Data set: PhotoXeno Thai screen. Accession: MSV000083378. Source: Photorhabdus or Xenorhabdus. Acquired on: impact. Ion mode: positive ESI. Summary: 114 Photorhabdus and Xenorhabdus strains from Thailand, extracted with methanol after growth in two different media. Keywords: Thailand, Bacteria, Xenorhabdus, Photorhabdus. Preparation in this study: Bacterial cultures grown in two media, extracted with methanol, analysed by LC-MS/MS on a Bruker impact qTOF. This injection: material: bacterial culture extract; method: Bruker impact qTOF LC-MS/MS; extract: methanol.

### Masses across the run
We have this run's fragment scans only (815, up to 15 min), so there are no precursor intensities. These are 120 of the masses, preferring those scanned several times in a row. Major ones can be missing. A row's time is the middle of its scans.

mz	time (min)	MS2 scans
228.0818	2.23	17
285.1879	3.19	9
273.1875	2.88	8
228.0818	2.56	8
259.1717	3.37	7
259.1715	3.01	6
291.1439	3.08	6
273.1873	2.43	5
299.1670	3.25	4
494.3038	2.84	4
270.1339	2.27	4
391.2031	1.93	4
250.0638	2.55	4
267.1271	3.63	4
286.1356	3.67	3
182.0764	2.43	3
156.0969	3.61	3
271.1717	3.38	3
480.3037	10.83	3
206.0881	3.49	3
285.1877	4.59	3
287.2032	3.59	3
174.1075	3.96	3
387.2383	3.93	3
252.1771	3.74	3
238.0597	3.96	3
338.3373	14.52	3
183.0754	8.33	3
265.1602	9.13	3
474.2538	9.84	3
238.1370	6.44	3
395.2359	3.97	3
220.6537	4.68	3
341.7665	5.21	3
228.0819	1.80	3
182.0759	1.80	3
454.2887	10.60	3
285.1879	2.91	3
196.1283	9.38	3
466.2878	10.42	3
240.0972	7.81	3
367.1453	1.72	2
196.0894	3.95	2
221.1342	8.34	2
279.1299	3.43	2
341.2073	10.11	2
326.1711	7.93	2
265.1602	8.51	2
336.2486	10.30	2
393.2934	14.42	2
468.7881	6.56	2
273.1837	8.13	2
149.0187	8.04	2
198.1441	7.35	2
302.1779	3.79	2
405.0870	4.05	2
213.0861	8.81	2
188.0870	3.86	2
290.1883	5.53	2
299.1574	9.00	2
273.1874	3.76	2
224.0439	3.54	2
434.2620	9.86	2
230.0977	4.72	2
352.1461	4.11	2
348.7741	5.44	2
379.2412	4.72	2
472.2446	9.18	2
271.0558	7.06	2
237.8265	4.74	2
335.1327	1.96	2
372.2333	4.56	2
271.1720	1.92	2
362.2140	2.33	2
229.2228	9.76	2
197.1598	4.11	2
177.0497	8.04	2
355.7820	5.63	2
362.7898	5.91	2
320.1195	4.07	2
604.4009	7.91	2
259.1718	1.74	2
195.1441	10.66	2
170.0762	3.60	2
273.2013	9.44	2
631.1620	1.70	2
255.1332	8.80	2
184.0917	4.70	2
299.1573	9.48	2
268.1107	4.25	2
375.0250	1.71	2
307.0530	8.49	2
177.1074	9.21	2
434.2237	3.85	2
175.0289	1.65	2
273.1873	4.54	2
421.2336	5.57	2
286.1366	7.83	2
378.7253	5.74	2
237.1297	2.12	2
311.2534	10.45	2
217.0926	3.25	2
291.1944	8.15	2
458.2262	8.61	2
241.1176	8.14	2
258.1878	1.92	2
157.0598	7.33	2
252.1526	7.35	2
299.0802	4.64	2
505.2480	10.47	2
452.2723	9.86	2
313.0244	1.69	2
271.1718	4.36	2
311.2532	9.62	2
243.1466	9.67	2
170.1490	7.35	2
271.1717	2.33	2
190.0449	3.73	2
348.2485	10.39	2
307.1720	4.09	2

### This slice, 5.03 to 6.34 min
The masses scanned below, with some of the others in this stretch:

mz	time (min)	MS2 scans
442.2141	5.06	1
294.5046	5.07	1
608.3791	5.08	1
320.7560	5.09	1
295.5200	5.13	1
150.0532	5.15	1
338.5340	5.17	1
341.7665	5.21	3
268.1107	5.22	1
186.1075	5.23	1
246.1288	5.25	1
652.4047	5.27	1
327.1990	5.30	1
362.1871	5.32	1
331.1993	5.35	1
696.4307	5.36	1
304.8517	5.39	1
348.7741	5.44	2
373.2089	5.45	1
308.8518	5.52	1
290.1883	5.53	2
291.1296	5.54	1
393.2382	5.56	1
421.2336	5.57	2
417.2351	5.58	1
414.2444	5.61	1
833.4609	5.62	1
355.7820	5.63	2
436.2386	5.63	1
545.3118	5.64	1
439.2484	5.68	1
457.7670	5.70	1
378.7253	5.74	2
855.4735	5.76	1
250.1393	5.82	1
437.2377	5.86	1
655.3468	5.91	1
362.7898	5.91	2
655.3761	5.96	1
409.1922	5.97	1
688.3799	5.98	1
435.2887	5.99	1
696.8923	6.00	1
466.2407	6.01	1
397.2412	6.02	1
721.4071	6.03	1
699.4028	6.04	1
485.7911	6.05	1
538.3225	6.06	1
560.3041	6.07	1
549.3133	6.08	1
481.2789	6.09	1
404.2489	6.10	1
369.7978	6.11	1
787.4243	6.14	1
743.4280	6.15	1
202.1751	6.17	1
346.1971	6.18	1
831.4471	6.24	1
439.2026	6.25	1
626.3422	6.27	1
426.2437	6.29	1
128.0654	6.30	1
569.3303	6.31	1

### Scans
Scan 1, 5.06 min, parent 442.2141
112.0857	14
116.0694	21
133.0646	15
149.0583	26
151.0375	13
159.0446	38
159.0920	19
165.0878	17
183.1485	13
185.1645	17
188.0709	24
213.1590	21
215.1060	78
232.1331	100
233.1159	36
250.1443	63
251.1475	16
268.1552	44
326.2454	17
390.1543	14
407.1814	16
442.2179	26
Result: By mass alone: 116.0694 C5H10NO2+. Formula candidates: C24H32N3O3S+, score 0.37; C20H32N3O8+, score 0.24.

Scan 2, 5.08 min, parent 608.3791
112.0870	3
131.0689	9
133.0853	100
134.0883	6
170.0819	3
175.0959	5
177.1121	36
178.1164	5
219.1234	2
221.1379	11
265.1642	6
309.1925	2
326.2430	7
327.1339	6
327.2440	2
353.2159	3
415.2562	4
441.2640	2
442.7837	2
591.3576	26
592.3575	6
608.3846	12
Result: [M+NH4]+ of C26H54O14, probably HO-PEG13-OH, OCCOCCOCCOCCOCCOCCOCCOCCOCCOCCOCCOCCOCCO.
Peaks:
608.3846 precursor
591.3576 C26H55O14+ (loss of NH3)
415.2562 C18H39O10+ (piece *OCCOCCOCCOCCOCCOCCOCCOCCOCCO)
265.1642 C12H25O6+ (piece *CCOCCOCCOCCOCCOCCO)
221.1379 C10H21O5+ (piece *CCOCCOCCOCCOCCO)
177.1121 C8H17O4+ (piece *CCOCCOCCOCCO)
175.0959 C8H15O4+
133.0853 C6H13O3+ (piece *CCOCCOCCO)
131.0689 C6H11O3+
Structure candidates for C26H54O14 [M+NH4]+, most likely first:
HO-PEG13-OH, OCCOCCOCCOCCOCCOCCOCCOCCOCCOCCOCCOCCOCCO (0.87)
something else (0.13)

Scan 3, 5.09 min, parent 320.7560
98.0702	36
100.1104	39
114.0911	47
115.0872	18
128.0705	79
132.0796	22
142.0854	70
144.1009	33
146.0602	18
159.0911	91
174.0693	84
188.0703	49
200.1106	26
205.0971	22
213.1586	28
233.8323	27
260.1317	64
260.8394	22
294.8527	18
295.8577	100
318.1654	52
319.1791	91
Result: By mass alone: 115.0872 C5H11N2O+, 100.1104 C6H14N+.

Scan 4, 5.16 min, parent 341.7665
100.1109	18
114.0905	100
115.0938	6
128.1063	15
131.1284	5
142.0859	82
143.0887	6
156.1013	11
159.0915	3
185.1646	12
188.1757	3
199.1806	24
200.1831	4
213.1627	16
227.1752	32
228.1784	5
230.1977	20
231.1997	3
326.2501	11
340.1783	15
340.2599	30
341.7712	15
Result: By mass alone: 131.1284 C5H15N4+, 100.1109 C6H14N+.

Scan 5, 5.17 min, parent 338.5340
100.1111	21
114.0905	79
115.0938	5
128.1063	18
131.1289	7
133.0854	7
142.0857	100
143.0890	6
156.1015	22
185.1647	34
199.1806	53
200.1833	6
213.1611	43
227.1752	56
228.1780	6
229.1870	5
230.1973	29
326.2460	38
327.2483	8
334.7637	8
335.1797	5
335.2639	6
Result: By mass alone: 131.1289 C5H15N4+, 100.1111 C6H14N+.

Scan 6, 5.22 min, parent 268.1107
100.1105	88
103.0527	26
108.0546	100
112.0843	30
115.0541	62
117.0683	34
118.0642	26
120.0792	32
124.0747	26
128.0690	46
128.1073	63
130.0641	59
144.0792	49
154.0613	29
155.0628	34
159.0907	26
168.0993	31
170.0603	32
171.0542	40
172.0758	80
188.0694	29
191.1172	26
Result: By mass alone: 100.1105 C6H14N+. Formula candidates: C12H18N3O2S+, score 0.14.

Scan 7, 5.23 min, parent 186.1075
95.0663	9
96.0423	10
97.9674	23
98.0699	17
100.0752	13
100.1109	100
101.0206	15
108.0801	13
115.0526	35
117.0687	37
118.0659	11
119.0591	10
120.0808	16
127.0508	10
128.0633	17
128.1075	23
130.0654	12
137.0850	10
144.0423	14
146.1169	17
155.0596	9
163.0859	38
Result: By mass alone: 100.1109 C6H14N+.

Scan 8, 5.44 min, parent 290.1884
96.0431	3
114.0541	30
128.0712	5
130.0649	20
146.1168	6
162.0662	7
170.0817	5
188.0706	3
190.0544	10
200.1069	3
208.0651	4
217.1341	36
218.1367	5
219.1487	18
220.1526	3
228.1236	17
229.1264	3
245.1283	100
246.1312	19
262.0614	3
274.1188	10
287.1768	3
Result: Formula candidates: C14H29NO3P+, score 0.14.

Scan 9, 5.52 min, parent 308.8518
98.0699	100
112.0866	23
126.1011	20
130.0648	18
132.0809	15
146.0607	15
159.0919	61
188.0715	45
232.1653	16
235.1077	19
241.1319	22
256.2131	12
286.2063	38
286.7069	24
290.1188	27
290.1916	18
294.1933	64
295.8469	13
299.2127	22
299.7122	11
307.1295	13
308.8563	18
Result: Unassigned.

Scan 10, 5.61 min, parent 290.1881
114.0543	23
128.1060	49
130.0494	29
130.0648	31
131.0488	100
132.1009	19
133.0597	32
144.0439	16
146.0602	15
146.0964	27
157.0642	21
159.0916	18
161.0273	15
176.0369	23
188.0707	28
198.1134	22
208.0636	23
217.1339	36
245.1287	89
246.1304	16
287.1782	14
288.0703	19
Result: Mass differences fit C2H7N to 245.1287.

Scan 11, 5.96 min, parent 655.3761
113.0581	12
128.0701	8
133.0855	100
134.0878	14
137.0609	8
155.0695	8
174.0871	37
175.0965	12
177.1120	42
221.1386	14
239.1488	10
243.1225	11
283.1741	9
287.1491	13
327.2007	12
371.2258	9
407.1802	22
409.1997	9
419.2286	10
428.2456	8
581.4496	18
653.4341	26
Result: Formula candidates: C38H55O9+, score 0.11.

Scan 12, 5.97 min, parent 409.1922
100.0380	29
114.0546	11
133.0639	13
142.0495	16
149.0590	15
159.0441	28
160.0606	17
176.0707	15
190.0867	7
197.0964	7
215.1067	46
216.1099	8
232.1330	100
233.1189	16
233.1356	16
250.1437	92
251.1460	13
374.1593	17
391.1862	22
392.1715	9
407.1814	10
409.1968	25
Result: Likely formula C20H28N2O7 ([M+H]+, ion C20H29N2O7+).
Peaks:
409.1968 precursor
392.1715 C20H26NO7+ (loss of NH3)
391.1862 C20H27N2O6+ (loss of H2O)
374.1593 C20H24NO6+ (loss of H2O + NH3)
250.1437 C14H20NO3+
232.1330 C14H18NO2+
215.1067 C14H15O2+
197.0964 C14H13O+
190.0867 C11H12NO2+
176.0707 C10H10NO2+
160.0606 C6H10NO4+
159.0441 C10H7O2+
149.0590 C9H9O2+
142.0495 C6H8NO3+
133.0639 C9H9O+
114.0546 C5H8NO2+
100.0380 C4H6NO2+
Structure candidates, most likely first:
Bacillcoumacin B, CC(=O)NCC(O)C(O)C(=O)NC(CC(C)C)C1Cc2cccc(O)c2C(=O)O1 as [M+H]+ (0.06)
Bacillcoumacin D, CC(C)CC(NC(=O)C(O)C1CCC(=O)O1)C1Cc2cccc(O)c2C(=O)O1 as [M+NH4]+ (0.04)
something else (0.90)

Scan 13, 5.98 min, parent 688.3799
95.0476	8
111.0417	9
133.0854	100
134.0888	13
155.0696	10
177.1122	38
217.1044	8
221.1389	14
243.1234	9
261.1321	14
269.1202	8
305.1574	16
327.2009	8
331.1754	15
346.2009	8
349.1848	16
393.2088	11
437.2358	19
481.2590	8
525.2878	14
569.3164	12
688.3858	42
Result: Formula candidates: C41H54NO8+, score 0.13.

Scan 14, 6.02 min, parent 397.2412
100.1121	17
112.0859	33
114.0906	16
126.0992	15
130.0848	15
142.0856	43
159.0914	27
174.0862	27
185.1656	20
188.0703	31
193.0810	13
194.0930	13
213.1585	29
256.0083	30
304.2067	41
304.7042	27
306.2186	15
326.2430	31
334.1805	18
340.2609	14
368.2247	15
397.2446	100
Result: By mass alone: 100.1121 C6H14N+.

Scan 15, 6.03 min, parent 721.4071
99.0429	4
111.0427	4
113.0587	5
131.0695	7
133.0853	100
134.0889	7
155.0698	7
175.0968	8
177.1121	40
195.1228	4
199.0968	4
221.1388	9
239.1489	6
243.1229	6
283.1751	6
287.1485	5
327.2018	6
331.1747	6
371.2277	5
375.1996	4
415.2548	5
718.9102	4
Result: Formula candidates: C32H66O15P+, score 0.33; C39H61O12+, score 0.10.

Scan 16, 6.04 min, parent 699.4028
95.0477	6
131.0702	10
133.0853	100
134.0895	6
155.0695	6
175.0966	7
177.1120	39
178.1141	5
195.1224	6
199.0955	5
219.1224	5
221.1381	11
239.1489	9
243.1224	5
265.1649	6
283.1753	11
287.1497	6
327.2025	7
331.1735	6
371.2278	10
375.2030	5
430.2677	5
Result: Formula candidates: C42H53F2N4O3+, score 0.33; C40H59O10+, score 0.13.

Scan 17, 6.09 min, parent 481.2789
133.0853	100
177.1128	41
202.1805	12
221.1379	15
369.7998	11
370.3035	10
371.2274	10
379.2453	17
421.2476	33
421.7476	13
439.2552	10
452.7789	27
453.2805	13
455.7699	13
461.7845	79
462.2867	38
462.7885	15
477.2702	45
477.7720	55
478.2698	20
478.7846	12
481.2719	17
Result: Mass differences fit CO to 453.2805.

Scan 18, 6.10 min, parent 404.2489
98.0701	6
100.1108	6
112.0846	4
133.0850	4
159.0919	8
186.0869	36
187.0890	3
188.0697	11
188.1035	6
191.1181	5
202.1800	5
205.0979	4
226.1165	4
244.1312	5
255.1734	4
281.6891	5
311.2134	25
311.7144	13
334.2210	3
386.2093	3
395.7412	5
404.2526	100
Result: By mass alone: 100.1108 C6H14N+.

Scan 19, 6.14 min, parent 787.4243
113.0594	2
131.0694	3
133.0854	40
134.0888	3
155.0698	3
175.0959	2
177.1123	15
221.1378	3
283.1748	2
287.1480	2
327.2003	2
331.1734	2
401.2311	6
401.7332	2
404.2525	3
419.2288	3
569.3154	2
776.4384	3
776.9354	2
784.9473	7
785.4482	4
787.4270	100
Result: Ion formula probably C36H67O18+.
Peaks:
787.4270 precursor
569.3154 C26H49O13+
419.2288 C20H35O9+
331.1734 C16H27O7+
327.2003 C14H31O8+
287.1480 C14H23O6+
283.1748 C12H27O7+
221.1378 C10H21O5+
177.1123 C8H17O4+
175.0959 C8H15O4+
155.0698 C8H11O3+
133.0854 C6H13O3+
131.0694 C6H11O3+
113.0594 C6H9O2+

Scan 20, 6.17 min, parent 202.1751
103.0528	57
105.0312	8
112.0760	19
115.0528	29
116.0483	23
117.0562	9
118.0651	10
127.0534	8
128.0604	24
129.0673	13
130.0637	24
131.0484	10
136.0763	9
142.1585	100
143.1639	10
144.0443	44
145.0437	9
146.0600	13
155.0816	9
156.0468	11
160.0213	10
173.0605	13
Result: Unknown.

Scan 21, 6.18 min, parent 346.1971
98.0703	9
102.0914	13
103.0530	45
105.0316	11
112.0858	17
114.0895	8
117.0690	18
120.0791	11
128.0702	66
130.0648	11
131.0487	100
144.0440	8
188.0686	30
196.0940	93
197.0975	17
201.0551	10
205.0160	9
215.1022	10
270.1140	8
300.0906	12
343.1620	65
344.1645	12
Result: Formula candidates: C20H28NO4+, score 0.40.

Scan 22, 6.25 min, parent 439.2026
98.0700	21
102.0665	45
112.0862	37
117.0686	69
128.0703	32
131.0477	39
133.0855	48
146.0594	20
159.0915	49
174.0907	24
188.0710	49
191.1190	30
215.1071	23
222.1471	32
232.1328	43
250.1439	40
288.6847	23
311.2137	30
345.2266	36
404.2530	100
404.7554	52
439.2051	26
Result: Likely formula C21H30N2O8 ([M+H]+, ion C21H31N2O8+). This scan alone may not settle the call.
Peaks:
439.2051 precursor
250.1439 C14H20NO3+
232.1328 C14H18NO2+
222.1471 C13H20NO2+
215.1071 C14H15O2+
191.1190 C11H15N2O+
188.0710 C11H10NO2+
174.0907 C11H12NO+
159.0915 C10H11N2+
146.0594 C9H8NO+
133.0855 C6H13O3+
131.0477 C9H7O+
128.0703 C6H10NO2+
117.0686 C9H9+
Structure candidates for C21H30N2O8 [M+H]+, most likely first:
COc1cccc2c1C(=O)OC(C(CC(C)C)NC(=O)C(O)C(O)C(N)CC(=O)O)C2 (0.18)
something else (0.82)

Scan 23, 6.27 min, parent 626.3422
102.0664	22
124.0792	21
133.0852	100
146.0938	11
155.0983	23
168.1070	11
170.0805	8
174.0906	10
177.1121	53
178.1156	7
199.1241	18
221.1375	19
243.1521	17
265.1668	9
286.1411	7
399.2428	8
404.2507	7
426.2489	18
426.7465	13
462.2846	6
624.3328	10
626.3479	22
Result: Ion formula probably C30H53NNaO11+. Another ion of the same compound would help confirm this.
Peaks:
626.3479 precursor
462.2846 C24H41NNaO6+
426.2489 C22H36NO7+
221.1375 C10H21O5+
177.1121 C8H17O4+
174.0906 C11H12NO+
170.0805 C8H12NO3+
133.0852 C6H13O3+

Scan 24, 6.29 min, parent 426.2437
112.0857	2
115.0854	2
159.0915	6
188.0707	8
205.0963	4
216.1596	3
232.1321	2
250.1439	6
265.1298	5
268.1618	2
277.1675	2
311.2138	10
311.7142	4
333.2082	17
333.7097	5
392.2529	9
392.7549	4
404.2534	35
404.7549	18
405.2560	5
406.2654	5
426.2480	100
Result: Mass differences fit H2S to 392.2529. By mass alone: 115.0854 C5H11N2O+.

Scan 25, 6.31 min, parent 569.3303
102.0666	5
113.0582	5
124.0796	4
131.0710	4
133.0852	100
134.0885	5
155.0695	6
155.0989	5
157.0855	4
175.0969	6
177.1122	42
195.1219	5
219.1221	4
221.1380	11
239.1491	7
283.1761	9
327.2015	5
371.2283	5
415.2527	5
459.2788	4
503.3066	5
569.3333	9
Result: Ion formula probably C31H45N4O6+. Another ion of the same compound would help confirm this.
Peaks:
569.3333 precursor
503.3066 C28H43N2O6+ (loss of C3H2N2)
459.2788 C26H39N2O5+
157.0855 C8H13O3+
155.0695 C8H11O3+
131.0710 C6H11O3+
113.0582 C6H9O2+
102.0666 C3H8N3O+

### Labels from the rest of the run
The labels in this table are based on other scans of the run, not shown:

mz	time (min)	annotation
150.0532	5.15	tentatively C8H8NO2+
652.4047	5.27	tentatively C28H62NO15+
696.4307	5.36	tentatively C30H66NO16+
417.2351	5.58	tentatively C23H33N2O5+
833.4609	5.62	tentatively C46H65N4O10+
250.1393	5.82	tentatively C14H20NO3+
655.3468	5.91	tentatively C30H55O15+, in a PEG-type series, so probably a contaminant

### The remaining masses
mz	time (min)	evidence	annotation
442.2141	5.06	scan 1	unlabelled
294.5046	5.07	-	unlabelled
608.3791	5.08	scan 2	likely HO-PEG13-OH, C26H54O14 [M+NH4]+, usually a lab contaminant
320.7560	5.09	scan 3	unlabelled
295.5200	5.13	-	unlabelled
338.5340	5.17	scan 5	unlabelled
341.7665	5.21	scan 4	unlabelled
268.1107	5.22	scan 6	unlabelled
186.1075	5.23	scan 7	unlabelled
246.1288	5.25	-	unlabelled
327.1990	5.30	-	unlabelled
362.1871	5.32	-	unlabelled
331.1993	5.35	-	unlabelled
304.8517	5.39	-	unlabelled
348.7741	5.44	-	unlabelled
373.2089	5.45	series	likely an ethoxylated polymer, one of a series with steps of C2H4O
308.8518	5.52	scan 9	unlabelled
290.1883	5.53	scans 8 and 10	unlabelled
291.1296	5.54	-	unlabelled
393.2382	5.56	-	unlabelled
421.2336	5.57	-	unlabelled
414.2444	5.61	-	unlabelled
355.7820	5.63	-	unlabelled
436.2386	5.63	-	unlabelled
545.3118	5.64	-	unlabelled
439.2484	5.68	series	likely an ethoxylated polymer, one of a series with steps of C2H4O
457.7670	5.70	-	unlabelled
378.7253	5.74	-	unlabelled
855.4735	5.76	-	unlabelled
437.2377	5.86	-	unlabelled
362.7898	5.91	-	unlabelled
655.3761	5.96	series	likely an ethoxylated polymer, one of a series with steps of C2H4O
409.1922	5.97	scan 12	probably C20H28N2O7 [M+H]+
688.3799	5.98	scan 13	unlabelled
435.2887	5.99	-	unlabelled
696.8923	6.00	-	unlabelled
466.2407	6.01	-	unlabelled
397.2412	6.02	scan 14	unlabelled
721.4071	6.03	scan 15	unlabelled
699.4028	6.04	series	likely an ethoxylated polymer, one of a series with steps of C2H4O
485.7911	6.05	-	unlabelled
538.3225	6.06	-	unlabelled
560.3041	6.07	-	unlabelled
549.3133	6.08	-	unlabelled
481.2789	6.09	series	likely an ethoxylated polymer, one of a series with steps of C2H4O
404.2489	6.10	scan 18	unlabelled
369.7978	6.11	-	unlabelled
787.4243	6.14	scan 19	tentatively C36H67O18+, in a PEG-type series, so probably a contaminant
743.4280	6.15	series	likely an ethoxylated polymer, one of a series with steps of C2H4O
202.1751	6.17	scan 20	unlabelled
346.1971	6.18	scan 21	unlabelled
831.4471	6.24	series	likely an ethoxylated polymer, one of a series with steps of C2H4O
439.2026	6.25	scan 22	probably C21H30N2O8 [M+H]+
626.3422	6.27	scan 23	tentatively C30H53NNaO11+
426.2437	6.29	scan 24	unlabelled
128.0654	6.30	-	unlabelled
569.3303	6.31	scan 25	tentatively C31H45N4O6+